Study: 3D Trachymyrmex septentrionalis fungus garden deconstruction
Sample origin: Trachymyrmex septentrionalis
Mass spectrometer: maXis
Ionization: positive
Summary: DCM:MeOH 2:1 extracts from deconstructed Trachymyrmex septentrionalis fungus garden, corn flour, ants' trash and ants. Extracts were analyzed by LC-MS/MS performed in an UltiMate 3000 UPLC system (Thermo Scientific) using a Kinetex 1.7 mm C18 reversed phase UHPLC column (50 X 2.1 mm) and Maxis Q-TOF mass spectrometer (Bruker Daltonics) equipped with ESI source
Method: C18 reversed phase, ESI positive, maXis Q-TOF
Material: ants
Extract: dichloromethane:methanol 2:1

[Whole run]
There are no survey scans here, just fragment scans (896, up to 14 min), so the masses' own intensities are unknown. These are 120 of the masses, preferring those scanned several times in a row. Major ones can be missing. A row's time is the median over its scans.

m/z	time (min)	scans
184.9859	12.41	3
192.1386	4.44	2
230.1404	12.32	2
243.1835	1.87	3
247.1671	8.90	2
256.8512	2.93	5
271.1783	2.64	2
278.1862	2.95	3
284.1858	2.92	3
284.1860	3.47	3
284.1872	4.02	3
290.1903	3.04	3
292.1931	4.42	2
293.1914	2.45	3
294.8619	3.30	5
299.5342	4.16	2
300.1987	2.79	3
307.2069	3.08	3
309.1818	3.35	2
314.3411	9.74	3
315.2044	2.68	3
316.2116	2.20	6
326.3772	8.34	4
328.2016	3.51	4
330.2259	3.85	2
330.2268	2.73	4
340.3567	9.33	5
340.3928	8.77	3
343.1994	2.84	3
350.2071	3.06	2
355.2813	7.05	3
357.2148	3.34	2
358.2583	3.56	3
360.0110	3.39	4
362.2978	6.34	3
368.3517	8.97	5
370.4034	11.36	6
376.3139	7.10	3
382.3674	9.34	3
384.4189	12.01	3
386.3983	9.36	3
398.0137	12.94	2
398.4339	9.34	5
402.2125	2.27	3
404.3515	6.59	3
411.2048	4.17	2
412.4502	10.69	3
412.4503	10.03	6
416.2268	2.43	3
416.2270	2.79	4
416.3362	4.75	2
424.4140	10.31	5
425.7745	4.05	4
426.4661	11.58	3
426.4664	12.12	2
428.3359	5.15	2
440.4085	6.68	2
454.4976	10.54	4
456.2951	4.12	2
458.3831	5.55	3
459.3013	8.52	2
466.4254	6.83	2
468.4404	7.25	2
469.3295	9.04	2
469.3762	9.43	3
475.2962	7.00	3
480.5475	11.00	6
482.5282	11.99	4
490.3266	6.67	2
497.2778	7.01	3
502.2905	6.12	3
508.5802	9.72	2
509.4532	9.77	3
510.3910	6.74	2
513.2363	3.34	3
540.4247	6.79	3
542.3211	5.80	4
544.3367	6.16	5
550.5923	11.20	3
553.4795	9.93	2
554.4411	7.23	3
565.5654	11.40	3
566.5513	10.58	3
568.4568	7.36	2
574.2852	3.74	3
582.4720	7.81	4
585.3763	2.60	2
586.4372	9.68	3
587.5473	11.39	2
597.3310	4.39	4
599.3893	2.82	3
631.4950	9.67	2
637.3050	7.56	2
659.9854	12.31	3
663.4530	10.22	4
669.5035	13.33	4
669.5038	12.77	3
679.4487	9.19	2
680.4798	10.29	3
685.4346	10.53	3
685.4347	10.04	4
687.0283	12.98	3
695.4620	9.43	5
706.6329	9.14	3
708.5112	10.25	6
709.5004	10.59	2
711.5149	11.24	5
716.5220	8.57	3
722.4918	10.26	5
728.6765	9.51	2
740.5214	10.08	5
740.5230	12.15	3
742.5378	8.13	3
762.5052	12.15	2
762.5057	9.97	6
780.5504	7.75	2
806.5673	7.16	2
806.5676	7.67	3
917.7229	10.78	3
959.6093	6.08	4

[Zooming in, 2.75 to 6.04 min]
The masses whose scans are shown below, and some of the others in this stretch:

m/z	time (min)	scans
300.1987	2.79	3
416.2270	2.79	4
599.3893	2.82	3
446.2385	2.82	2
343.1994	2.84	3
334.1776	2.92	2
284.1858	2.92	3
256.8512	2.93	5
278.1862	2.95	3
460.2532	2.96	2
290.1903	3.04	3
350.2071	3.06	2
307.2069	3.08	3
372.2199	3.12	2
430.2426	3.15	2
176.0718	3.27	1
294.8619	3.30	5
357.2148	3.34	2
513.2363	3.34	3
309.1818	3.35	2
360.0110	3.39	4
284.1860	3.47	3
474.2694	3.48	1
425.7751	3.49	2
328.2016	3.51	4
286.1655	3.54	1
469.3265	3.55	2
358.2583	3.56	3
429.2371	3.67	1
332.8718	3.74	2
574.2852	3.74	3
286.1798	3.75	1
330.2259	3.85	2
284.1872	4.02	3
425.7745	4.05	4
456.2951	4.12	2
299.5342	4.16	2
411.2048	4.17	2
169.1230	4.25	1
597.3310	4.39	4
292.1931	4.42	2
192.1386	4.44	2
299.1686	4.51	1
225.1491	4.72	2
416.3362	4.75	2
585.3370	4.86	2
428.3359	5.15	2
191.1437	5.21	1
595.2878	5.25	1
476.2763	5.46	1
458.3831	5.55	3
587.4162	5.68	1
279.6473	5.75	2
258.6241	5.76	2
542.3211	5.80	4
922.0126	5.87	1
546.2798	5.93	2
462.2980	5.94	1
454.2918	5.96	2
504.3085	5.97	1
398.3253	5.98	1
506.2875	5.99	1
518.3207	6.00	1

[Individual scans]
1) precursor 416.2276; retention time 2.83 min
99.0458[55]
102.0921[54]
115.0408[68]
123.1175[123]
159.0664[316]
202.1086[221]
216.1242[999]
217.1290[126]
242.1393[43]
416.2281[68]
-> C20H34NO8+; most likely C20H33NO8 as [M+H]+. No structure assigned.
Structure candidates for C20H33NO8 [M+H]+, most likely first: COC(=O)CCC(=O)OCCN1C(C)(C)CC(OC(=O)CCC(=O)O)CC1(C)C (in silico): 17%; not listed: 83%

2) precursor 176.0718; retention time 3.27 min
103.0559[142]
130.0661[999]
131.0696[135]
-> Neutral losses: CH2O2 to 130.0661. Tentatively Indole-3-acetic acid, O=C(O)Cc1c[nH]c2ccccc12 (C10H9NO2, [M+H]+). A better scan would help confirm this.
Structure candidates for C10H9NO2 [M+H]+, most likely first: Indole-3-acetic acid, O=C(O)Cc1c[nH]c2ccccc12: 53%; not listed: 47%

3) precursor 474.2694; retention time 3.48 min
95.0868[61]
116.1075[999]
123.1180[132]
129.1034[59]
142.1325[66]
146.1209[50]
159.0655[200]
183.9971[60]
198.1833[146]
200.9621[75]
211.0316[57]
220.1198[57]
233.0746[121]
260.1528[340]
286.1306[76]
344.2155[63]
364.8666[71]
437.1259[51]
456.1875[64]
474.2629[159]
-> By mass alone: 129.1034 C6H13N2O+, 123.1180 C9H15+, 95.0868 C7H11+. No confident formula. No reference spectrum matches.

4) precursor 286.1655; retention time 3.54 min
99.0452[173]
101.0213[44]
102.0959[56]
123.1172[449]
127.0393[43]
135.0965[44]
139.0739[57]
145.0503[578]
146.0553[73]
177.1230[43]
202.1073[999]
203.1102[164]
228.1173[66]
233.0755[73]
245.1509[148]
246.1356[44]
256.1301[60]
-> By mass alone: 123.1172 C9H15+, 99.0452 C5H7O2+. No confident formula. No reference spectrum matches.

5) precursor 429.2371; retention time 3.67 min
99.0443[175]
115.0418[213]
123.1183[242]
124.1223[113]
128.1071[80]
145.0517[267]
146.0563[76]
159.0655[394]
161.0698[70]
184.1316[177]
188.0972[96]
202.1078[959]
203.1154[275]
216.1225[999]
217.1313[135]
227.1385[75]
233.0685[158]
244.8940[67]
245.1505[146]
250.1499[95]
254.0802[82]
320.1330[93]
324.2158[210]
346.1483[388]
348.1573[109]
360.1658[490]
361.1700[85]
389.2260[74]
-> By mass alone: 123.1183 C9H15+. No confident formula. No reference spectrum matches.

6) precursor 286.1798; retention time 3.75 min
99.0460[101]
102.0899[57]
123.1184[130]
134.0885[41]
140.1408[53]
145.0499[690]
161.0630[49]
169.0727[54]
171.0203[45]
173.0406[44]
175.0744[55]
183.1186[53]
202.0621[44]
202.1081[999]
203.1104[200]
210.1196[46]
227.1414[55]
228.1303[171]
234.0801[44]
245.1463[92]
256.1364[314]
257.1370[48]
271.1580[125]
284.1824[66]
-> Assigned ions: 183.1186 C14H15+, 123.1184 C9H15+. C18H24NO2+; most likely C18H23NO2 as [M+H]+. No structure assigned. Some main peaks are unassigned, so the spectrum may be mixed.

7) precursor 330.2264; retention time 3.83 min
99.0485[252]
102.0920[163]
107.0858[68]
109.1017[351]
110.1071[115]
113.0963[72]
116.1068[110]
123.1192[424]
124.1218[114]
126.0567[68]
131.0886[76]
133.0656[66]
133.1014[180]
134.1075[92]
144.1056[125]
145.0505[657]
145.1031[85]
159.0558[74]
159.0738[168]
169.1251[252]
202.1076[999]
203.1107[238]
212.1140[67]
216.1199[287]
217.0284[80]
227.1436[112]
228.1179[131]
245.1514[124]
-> Assigned ions: 202.1076 C9H16NO4+, 145.0505 C6H9O4+, 109.1017 C8H13+. Ion formula probably C17H32NO5+.

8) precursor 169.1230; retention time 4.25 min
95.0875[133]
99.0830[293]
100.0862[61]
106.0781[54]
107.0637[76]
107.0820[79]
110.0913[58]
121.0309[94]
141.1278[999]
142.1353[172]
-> Neutral losses: CO to 141.1278. C10H17O2+; most likely C10H16O2 as [M+H]+. No structure assigned.
Structure candidates for C10H16O2 [M+H]+, most likely first: 3,6-dimethyl-octahydro-1-benzofuran-2-one, CC1CCC2C(C1)OC(=O)C2C: 16%; 2,6-dimethylhepta-1,5-dien-1-yl formate, CC(C)=CCCC(C)=COC=O: 3%; not listed: 81%

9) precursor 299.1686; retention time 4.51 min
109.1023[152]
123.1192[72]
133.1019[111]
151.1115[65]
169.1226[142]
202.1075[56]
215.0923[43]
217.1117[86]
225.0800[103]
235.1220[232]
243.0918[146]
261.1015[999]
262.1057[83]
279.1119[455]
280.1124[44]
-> By mass alone: 133.1019 C10H13+, 109.1023 C8H13+. No confident formula. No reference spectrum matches.

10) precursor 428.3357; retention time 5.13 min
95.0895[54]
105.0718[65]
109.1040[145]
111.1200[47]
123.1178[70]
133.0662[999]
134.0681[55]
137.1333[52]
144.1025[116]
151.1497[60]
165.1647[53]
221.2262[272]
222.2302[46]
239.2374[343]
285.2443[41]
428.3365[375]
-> Ion formula probably C24H46NO5+. The call may need more than this one scan.

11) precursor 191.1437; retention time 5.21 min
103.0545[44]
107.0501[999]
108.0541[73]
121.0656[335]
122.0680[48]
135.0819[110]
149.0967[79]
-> Assigned ions: 121.0656 C8H9O+, 107.0501 C7H7O+. Ion formula C13H19O+; adduct and structure open.

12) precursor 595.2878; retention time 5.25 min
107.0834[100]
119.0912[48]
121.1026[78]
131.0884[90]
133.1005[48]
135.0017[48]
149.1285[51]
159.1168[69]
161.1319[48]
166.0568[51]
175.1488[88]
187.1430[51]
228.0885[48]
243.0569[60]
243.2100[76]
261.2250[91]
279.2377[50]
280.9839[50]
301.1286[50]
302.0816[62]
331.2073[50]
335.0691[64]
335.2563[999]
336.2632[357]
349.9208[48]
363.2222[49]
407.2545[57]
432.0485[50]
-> Ion formula C27H48O12P+; adduct and structure open.

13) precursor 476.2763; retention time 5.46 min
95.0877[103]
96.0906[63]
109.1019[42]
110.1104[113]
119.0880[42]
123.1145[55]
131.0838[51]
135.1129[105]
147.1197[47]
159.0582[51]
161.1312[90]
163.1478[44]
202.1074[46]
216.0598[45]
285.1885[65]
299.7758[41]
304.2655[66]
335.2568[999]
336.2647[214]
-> Peaks explained: 335.2568 C21H35O3+, 304.2655 C20H34NO+, 202.1074 C9H16NO4+, 163.1478 C12H19+, 109.1019 C8H13+. lysophosphatidylethanolamine; LPE 18:3; C23H42NO7P; [M+H]+.

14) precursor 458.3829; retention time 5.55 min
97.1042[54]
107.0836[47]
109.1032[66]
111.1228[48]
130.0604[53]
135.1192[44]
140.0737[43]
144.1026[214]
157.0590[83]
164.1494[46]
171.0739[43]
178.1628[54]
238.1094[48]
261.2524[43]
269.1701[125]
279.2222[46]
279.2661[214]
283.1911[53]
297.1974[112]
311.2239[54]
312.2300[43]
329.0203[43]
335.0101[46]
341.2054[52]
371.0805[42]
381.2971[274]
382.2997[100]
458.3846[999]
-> Ion formula probably C26H52NO5+.

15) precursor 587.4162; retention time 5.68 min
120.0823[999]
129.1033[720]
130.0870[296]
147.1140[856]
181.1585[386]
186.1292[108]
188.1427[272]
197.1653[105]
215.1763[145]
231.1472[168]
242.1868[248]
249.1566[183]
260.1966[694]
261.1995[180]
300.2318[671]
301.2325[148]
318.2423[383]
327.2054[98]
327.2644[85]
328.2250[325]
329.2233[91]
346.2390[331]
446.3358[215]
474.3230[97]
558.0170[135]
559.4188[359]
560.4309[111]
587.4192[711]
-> Fragment formulas: 147.1140 C6H15N2O2+, 120.0823 C8H10N+. C33H55N4O5+; most likely C33H54N4O5 as [M+H]+. No structure assigned.

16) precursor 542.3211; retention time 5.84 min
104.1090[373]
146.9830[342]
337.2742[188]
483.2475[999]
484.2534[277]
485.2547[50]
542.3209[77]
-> Assigned ions: 483.2475 C23H41NaO7P+, 146.9830 C2H5NaO4P+. C26H50NNaO7P+; most likely C26H50NO7P as [M+Na]+. No structure assigned. Class: Glycerophospholipids.

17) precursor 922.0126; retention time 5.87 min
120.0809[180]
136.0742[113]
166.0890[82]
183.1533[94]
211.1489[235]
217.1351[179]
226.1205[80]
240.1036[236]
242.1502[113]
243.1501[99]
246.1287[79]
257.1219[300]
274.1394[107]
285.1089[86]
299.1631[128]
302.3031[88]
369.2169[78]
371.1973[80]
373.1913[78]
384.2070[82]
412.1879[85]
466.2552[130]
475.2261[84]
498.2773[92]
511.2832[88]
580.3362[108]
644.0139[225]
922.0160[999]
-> By mass alone: 120.0809 C8H10N+. No confident formula. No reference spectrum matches.

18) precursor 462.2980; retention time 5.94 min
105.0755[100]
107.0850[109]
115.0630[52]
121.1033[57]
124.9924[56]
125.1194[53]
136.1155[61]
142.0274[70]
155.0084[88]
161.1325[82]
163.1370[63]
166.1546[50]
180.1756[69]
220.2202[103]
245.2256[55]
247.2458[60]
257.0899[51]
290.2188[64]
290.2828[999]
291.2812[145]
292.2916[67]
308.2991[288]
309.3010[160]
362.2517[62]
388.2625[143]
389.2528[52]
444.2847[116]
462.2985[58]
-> Ion formula probably C23H45NO6P+. The call may need more than this one scan.

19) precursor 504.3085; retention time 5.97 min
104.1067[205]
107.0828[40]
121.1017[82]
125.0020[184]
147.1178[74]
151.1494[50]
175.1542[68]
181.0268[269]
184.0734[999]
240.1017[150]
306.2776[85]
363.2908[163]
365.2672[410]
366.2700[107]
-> Neutral losses: C2H8NO4P to 363.2908. Ion formula probably C25H47NO7P+. A better scan would help confirm this.

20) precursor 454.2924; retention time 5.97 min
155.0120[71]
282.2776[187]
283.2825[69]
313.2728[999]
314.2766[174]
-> Fragment formulas: 313.2728 C19H37O3+, 155.0120 C3H8O5P+. Lipid: LPE 16:0 (C21H44NO7P, [M+H]+).

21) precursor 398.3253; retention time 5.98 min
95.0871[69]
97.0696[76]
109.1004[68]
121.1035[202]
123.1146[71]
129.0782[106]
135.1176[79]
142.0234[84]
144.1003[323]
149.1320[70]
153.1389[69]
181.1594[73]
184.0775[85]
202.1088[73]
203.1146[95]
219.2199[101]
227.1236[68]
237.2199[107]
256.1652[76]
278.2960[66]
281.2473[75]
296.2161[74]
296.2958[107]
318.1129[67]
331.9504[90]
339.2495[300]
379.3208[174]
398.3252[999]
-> Fragment formulas: 296.2958 C19H38NO+, 281.2473 C18H33O2+, 202.1088 C9H16NO4+, 181.1594 C12H21O+, 149.1320 C11H17+, 135.1176 C10H15+. Ion formula probably C23H44NO4+.

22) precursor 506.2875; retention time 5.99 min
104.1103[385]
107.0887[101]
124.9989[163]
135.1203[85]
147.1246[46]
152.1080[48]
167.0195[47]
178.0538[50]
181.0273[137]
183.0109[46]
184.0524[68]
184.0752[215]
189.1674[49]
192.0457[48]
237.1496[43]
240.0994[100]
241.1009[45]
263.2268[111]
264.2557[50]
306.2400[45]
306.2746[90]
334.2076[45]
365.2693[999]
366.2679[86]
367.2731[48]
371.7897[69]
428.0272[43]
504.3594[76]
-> Assigned ions: 365.2693 C22H37O4+, 181.0273 C5H10O5P+. Ion formula C24H45NO8P+; adduct and structure open. Class: Glycerophospholipids.

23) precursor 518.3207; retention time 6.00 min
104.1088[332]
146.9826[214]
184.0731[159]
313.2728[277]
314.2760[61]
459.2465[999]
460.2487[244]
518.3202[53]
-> Peaks explained: 459.2465 C21H41NaO7P+, 313.2728 C19H37O3+, 146.9826 C2H5NaO4P+. [M+Na]+ of LPC 16:0, C24H50NO7P.

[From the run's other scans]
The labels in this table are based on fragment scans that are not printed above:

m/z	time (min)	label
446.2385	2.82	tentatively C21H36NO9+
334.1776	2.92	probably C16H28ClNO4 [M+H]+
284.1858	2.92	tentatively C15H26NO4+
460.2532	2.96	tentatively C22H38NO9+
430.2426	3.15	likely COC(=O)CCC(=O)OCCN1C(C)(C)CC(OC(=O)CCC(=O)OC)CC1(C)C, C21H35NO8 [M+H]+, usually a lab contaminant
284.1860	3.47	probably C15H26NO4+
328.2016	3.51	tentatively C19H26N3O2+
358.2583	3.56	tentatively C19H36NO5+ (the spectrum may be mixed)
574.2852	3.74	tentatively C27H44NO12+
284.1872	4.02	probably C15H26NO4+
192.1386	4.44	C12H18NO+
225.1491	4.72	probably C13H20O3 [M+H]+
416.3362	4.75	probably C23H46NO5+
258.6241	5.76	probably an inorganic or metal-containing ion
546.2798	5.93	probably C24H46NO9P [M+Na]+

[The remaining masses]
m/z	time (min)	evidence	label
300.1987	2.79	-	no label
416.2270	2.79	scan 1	probably C20H33NO8 [M+H]+
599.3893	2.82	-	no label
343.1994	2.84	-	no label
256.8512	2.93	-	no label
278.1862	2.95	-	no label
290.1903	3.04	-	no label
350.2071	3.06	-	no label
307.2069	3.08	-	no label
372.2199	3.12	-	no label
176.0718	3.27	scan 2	tentatively Indole-3-acetic acid, C10H9NO2 [M+H]+
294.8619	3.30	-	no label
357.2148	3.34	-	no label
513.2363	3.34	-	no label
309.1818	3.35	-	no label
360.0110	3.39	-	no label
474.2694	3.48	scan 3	no label
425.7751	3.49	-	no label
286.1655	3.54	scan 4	no label
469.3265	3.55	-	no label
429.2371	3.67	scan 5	no label
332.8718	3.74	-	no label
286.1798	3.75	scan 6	probably C18H23NO2 [M+H]+ (the spectrum may be mixed)
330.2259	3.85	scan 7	tentatively C17H32NO5+
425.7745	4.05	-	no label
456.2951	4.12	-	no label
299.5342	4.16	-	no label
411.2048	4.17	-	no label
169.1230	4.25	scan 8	probably C10H16O2 [M+H]+
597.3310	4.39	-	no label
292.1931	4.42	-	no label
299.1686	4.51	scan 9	no label
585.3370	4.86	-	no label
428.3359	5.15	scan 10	tentatively C24H46NO5+
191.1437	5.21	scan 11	C13H19O+
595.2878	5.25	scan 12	probably C27H48O12P+
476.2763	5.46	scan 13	LPE 18:3, C23H42NO7P [M+H]+
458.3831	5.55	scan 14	tentatively C26H52NO5+
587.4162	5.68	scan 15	probably C33H54N4O5 [M+H]+
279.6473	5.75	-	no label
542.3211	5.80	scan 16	probably C26H50NO7P [M+Na]+
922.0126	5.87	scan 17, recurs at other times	no label (perhaps background, or a peak's tail)
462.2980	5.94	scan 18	tentatively C23H45NO6P+
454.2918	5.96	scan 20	LPE 16:0, C21H44NO7P [M+H]+
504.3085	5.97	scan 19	tentatively C25H47NO7P+
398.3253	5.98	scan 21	tentatively C23H44NO4+
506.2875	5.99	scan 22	C24H45NO8P+
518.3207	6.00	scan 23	LPC 16:0, C24H50NO7P [M+Na]+